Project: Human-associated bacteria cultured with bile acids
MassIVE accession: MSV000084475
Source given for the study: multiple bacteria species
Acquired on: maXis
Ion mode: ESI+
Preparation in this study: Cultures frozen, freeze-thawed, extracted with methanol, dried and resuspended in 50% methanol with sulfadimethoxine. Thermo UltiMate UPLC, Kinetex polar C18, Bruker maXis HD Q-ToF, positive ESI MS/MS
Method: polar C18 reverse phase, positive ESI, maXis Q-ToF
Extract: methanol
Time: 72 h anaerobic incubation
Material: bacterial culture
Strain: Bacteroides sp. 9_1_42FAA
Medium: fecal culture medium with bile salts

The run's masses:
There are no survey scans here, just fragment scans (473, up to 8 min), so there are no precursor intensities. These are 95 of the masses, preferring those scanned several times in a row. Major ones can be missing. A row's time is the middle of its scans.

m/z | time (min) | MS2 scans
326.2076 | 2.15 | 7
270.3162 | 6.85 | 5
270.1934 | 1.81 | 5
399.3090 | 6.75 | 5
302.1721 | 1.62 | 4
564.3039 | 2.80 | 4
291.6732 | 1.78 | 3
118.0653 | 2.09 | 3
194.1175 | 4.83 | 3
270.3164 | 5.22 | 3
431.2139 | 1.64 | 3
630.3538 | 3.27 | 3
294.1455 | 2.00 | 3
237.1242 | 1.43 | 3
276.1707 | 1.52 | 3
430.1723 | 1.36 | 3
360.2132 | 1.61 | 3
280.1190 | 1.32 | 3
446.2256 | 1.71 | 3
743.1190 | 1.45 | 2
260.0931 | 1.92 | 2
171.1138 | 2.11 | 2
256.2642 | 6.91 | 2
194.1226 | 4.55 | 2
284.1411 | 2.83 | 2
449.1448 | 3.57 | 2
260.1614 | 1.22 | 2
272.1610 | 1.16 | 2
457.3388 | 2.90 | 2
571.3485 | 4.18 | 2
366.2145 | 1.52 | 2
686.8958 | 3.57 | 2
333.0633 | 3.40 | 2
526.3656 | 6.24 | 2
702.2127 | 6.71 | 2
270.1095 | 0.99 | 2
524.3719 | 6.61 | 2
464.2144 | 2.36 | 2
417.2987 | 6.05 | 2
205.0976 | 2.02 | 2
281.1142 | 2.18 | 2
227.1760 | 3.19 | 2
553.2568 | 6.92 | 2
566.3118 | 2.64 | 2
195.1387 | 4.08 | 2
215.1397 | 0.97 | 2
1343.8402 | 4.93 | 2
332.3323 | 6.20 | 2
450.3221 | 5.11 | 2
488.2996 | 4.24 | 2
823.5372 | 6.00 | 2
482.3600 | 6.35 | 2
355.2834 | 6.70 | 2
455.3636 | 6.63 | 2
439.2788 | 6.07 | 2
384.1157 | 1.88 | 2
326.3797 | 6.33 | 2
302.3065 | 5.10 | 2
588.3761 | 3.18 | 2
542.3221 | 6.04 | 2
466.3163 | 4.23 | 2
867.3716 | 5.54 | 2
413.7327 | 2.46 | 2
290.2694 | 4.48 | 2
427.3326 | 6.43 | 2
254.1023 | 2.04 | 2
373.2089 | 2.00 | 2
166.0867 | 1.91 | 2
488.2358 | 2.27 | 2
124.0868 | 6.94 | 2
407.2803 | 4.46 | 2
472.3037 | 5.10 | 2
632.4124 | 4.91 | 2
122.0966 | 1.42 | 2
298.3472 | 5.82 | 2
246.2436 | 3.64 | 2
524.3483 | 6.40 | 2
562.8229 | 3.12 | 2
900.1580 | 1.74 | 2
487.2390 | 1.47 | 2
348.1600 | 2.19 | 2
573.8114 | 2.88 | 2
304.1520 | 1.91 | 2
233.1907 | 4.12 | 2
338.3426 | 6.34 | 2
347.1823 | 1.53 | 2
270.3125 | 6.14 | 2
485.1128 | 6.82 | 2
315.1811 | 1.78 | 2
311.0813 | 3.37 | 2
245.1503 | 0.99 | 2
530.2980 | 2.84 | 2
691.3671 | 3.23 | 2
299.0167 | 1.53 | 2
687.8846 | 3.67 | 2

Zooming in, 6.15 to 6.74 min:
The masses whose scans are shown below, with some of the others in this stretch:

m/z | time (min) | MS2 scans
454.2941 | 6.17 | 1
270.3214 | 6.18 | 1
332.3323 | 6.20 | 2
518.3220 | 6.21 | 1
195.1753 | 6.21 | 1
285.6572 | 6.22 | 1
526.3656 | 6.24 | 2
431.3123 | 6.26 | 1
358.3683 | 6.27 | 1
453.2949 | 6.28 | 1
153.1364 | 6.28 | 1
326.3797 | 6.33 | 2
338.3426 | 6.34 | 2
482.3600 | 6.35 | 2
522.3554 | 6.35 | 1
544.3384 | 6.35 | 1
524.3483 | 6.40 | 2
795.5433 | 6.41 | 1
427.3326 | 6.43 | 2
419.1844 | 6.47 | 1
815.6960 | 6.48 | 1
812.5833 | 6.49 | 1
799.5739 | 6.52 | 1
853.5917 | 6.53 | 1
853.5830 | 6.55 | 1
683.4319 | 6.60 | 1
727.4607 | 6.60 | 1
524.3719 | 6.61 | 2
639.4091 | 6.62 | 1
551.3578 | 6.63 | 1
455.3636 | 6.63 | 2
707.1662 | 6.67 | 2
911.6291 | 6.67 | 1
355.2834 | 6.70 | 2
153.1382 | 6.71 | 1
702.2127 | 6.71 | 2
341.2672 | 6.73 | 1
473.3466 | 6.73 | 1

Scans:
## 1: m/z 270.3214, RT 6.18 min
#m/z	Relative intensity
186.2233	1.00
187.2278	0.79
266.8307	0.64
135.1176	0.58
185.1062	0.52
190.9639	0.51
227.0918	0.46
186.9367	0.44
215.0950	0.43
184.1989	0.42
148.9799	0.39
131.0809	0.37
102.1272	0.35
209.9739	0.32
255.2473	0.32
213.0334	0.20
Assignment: Formula: undetermined. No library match.

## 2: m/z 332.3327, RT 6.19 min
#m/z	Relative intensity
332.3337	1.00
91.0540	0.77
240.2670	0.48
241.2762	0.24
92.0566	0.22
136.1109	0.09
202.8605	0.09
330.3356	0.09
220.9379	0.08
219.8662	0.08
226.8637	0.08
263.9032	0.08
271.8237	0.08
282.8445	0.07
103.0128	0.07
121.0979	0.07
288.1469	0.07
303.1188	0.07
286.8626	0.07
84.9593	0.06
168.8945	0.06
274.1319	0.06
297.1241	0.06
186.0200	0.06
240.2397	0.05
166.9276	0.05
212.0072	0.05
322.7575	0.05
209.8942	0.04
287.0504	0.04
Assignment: Tentatively Benzyl-dimethyl-tetradecylammonium, CCCCCCCCCCCCCC[N+](C)(C)Cc1ccccc1 or a related isomer (C23H42N, [M]+).

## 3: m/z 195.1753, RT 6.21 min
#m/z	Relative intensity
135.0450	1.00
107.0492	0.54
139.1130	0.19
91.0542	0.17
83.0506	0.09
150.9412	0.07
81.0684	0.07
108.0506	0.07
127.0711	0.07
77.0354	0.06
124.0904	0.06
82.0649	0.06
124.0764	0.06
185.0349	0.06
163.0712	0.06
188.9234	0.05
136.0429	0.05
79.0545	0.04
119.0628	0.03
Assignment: Ion C13H23O+, likely [M+H]+ of C13H22O; structure open.

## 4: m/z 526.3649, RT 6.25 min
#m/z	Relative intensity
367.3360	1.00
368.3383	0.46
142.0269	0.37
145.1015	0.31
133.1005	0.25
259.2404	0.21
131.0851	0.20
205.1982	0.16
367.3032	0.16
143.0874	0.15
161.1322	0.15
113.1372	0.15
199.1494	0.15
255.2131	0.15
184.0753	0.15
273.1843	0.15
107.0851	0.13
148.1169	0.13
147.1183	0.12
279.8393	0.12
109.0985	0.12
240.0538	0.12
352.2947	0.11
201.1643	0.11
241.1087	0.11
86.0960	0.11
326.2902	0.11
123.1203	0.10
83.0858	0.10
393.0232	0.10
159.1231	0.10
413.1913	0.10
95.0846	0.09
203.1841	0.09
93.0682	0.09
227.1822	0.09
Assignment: Fragments with one fitting formula: 161.1322 C12H17+, 145.1015 C11H13+, 133.1005 C10H13+, 131.0851 C10H11+, 107.0851 C8H11+, 86.0960 C5H12N+, 83.0858 C6H11+. Formula: undetermined. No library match.

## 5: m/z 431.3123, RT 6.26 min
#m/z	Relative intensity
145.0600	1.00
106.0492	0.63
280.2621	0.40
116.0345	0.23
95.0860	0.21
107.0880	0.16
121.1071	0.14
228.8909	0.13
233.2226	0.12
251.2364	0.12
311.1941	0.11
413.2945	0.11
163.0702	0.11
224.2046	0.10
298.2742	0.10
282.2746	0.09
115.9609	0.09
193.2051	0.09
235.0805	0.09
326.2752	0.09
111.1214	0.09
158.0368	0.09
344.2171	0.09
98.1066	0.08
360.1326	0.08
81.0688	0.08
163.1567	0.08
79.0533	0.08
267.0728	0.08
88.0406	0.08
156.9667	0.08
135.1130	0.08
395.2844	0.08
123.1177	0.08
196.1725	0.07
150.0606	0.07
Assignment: Tentative composition C22H43N2O6+. Confidence 0.53.
Assigned peaks: 298.2742 = C18H36NO2+; 251.2364 = C17H31O+; 233.2226 = C12H29N2O2+; 145.0600 = C5H9N2O3+; 135.1130 = C5H15N2O2+; 123.1177 = C9H15+; 116.0345 = C4H6NO3+; 106.0492 = C3H8NO3+; 95.0860 = C7H11+

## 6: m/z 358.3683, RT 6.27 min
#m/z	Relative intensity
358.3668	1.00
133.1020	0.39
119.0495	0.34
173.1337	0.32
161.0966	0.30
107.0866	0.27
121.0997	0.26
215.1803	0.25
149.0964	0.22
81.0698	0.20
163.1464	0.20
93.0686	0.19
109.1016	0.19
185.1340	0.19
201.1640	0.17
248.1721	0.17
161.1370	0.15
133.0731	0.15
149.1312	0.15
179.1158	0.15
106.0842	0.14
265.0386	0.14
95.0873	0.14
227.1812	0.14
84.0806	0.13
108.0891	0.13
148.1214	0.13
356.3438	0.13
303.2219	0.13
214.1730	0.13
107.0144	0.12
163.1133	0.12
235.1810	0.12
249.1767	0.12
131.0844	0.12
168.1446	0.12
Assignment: Tentative composition C22H48NO2+. A better scan would help confirm this.

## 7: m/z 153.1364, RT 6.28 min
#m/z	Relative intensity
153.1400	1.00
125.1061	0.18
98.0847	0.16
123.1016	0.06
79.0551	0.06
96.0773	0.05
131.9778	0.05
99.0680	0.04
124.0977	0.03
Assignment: Neutral losses: C2H4 to 125.1061. Formula: undetermined. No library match.

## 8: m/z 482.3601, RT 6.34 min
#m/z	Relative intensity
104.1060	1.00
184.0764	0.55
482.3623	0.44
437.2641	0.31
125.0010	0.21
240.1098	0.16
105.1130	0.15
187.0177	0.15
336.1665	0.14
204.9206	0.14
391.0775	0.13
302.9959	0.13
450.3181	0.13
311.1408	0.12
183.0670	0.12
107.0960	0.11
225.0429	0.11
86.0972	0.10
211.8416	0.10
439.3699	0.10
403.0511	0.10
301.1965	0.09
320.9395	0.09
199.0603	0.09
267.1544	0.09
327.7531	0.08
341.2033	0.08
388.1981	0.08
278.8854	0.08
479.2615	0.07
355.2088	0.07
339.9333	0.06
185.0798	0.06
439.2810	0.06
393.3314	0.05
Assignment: Ion formula C24H53NO6P+; adduct and structure open. A better scan would help confirm this.

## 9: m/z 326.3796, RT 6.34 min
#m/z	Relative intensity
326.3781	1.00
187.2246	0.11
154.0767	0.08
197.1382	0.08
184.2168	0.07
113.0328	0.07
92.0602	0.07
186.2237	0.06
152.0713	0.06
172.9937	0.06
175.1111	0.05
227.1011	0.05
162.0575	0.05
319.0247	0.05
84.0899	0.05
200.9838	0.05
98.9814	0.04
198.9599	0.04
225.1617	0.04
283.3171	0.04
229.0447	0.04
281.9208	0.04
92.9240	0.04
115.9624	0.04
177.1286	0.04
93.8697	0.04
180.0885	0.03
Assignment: Ion formula C22H48N+; adduct and structure open. A better scan would help confirm this.

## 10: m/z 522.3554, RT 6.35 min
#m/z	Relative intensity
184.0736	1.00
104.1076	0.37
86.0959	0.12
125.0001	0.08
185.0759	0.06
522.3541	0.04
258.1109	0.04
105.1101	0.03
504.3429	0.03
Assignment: Level 3: LPC 18:1 | C26H52NO7P | [M+H]+. Double-bond position and branching are not determined.
Assigned peaks: 522.3541 = precursor; 184.0736 = C5H15NO4P+; 125.0001 = C2H6O4P+; 104.1076 = C5H14NO+; 86.0959 = C5H12N+

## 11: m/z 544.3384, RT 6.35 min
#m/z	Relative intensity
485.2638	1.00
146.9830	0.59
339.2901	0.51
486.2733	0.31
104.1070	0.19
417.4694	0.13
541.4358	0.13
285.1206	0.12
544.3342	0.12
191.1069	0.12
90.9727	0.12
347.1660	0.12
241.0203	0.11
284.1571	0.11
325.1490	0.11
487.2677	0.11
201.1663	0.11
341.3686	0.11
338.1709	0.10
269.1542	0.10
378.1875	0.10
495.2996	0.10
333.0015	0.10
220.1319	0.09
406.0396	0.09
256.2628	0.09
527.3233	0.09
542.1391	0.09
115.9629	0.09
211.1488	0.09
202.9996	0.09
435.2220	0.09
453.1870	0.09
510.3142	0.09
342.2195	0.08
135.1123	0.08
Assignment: Appears at about the same time as scan 10, and together they fit one molecule, C26H52NO7P, as [M+H]+ there and [M+Na]+ here. Tentatively the lipid LPC 18:1 (C26H52NO7P, [M+Na]+). Confidence 0.58.
Assigned peaks: 544.3342 = precursor; 485.2638 = C23H43NaO7P+ (C3H9N lost); 342.2195 = C18H33NO3P+; 339.2901 = C21H39O3+; 338.1709 = C12H30NNaO6P+; 269.1542 = C18H21O2+; 256.2628 = C16H34NO+; 220.1319 = C11H19NNaO2+; 211.1488 = C16H19+; 191.1069 = C12H15O2+; 104.1070 = C5H14NO+

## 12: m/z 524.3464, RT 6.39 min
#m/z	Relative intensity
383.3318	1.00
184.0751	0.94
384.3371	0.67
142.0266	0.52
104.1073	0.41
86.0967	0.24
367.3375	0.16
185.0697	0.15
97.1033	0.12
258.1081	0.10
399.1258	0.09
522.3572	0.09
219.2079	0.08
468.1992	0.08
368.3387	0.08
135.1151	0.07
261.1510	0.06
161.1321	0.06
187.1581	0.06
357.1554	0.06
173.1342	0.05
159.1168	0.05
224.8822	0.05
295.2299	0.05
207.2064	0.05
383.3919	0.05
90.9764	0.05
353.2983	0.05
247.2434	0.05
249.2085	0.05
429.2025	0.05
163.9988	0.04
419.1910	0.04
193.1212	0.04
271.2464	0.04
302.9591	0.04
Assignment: Fragments with one fitting formula: 161.1321 C12H17+, 159.1168 C12H15+, 104.1073 C5H14NO+, 86.0967 C5H12N+. Often a marker: 104.1073 (choline); isomers are possible. Formula: undetermined. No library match.

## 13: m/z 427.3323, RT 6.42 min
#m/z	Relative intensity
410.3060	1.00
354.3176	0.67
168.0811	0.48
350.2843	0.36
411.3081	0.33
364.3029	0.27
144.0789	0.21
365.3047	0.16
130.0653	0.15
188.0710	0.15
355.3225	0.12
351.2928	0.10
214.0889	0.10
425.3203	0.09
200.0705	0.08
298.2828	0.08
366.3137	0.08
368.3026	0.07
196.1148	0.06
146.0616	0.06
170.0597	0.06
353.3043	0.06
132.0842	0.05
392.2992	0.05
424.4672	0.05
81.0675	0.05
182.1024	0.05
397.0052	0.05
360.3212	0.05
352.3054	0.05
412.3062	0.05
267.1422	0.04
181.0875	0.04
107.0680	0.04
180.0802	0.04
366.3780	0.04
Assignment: Ion C27H43N2O2+, likely [M+H]+ of C27H42N2O2; structure open. Confidence 0.90.
Ranked candidates for C27H42N2O2 [M+H]+: 0.21 CCCCCCCCCCCCCCCC1NC(C(=O)O)Cc2c1[nH]c1ccccc21 (in silico); 0.79 something else
Assigned peaks: 410.3060 = C27H40NO2+ (NH3 lost); 354.3176 = C25H40N+ (C2H3NO2 lost); 351.2928 = C25H37N+•; 350.2843 = C25H36N+ (C2H7NO2 lost); 200.0705 = C12H10NO2+; 188.0710 = C11H10NO2+; 180.0802 = C13H10N+; 170.0597 = C11H8NO+; 168.0811 = C12H10N+; 130.0653 = C9H8N+

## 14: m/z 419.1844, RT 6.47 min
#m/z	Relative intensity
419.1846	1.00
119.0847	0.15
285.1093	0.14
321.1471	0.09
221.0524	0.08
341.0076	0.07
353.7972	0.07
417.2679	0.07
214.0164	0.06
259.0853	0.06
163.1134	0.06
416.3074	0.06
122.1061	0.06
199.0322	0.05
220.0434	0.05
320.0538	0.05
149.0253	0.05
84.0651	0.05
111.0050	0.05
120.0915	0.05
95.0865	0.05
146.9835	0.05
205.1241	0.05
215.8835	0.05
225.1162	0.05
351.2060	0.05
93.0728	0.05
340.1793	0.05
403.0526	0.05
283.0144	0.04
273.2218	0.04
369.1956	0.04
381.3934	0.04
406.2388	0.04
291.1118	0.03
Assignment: Tentative composition C24H28NaO5+.

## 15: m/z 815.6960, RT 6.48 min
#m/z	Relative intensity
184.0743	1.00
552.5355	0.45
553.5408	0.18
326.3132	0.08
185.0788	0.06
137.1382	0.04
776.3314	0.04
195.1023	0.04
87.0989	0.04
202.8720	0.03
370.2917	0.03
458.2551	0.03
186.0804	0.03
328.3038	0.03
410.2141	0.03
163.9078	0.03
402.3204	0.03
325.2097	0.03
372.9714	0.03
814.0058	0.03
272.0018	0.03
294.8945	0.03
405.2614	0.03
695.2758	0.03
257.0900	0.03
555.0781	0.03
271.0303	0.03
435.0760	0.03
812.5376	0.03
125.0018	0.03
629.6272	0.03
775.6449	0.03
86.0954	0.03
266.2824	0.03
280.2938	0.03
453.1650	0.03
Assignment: Ion C47H96N2O6P+, likely [M+H]+ of C47H95N2O6P; structure open. A better scan would help confirm this. Confidence 0.86.
Assigned peaks: 552.5355 = C35H70NO3+; 184.0743 = C5H15NO4P+

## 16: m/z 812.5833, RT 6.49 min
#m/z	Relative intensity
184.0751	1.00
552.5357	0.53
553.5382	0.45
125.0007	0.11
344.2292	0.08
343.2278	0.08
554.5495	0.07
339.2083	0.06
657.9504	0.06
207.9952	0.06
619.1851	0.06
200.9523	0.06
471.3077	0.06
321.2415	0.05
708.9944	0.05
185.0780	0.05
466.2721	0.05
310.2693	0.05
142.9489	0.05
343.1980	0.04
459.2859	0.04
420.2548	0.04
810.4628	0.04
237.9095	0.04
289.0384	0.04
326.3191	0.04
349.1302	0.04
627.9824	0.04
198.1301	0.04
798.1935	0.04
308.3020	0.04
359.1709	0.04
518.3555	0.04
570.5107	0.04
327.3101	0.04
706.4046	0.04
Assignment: Ion C45H83NO9P+, likely [M+H]+ of C45H82NO9P; structure open. Confidence 0.74. Likely class: Glycerophospholipids.
Assigned peaks: 554.5495 = C35H72NO3+; 553.5382 = C39H69O+; 552.5357 = C35H70NO3+; 471.3077 = C22H48O8P+; 466.2721 = C25H41NO5P+; 459.2859 = C24H44O6P+; 420.2548 = C27H34NO3+; 343.2278 = C22H31O3+; 339.2083 = C19H32O3P+; 321.2415 = C20H33O3+; 184.0751 = C12H10NO+; 125.0007 = C2H6O4P+

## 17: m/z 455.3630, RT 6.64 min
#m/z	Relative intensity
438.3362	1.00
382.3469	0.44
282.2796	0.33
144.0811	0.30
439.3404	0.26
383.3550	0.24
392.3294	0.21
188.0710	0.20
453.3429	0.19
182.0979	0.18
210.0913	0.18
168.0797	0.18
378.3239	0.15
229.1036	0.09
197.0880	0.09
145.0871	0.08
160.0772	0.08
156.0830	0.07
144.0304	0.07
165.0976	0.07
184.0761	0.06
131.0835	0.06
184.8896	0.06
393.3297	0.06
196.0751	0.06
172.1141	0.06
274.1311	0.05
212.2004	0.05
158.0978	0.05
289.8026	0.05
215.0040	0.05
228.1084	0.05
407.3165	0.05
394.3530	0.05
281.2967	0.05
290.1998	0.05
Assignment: Ion C29H47N2O2+, likely [M+H]+ of C29H46N2O2; structure open. Confidence 0.89.
Ranked candidates for C29H46N2O2 [M+H]+: 0.20 CCCCCCCCCCCCCCCCCC1NC(C(=O)O)Cc2c1[nH]c1ccccc21 (in silico); 0.80 something else
Assigned peaks: 438.3362 = C29H44NO2+ (NH3 lost); 383.3550 = C27H45N+•; 382.3469 = C27H44N+ (C2H3NO2 lost); 378.3239 = C23H42N2O2+•; 282.2796 = C18H36NO+; 281.2967 = C18H37N2+; 212.2004 = C13H26NO+; 210.0913 = C14H12NO+; 196.0751 = C13H10NO+; 188.0710 = C11H10NO2+; 184.0761 = C12H10NO+; 144.0811 = C10H10N+

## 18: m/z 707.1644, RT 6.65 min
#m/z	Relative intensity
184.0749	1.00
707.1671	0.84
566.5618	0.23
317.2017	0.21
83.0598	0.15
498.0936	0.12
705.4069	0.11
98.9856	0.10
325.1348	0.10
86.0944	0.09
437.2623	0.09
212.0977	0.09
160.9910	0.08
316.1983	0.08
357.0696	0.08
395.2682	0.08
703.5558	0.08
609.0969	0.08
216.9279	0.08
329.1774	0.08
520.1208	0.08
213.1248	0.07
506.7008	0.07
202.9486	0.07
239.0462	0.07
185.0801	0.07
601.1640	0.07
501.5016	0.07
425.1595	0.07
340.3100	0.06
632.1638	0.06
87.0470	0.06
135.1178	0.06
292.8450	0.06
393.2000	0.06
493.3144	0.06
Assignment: Fragments with one fitting formula: 135.1178 C10H15+, 83.0598 C4H7N2+. Formula: undetermined. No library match.

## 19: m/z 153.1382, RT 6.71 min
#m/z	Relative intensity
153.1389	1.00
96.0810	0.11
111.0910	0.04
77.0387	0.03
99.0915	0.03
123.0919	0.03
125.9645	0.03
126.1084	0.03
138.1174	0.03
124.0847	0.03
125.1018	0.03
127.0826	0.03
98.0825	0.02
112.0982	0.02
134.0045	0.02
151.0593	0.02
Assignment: Tentative composition C9H17N2+.

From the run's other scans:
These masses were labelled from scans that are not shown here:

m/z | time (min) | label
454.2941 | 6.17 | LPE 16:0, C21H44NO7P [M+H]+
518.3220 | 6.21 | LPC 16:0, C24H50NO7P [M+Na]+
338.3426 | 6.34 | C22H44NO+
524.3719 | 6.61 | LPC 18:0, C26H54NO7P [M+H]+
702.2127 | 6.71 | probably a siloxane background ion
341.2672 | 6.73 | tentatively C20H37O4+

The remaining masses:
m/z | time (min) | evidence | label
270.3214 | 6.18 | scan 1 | no label
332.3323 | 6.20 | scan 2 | tentatively Benzyl-dimethyl-tetradecylammonium or an isomer, C23H42N [M]+, usually a lab contaminant
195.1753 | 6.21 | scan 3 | probably C13H22O [M+H]+
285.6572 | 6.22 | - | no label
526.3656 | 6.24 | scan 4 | no label
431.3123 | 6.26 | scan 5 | tentatively C22H43N2O6+
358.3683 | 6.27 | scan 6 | tentatively C22H48NO2+
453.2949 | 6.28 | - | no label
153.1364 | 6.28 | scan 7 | no label
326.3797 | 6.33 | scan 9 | probably C22H48N+
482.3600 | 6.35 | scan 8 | probably C24H53NO6P+
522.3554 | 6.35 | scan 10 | LPC 18:1, C26H52NO7P [M+H]+
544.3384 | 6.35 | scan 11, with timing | probably [M+Na]+ of the molecule that gives 522.3554 (LPC 18:1)
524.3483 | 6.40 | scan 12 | no label
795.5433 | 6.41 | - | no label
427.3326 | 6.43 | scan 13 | probably C27H42N2O2 [M+H]+
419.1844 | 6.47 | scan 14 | tentatively C24H28NaO5+
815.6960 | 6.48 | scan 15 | probably C47H95N2O6P [M+H]+
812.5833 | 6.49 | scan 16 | probably C45H82NO9P [M+H]+
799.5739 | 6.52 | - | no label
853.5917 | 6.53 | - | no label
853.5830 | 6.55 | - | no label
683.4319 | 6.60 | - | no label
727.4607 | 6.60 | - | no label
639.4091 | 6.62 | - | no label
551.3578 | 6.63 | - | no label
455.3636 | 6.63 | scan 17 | probably C29H46N2O2 [M+H]+
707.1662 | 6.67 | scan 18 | no label
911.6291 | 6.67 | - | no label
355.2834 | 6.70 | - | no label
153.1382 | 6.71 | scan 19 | tentatively C9H17N2+
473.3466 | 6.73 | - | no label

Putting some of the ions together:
- At 6.35 min, 2 masses probably come from one molecule, LPC 18:1 (C26H52NO7P): 522.3554 [M+H]+ and 544.3384 [M+Na]+.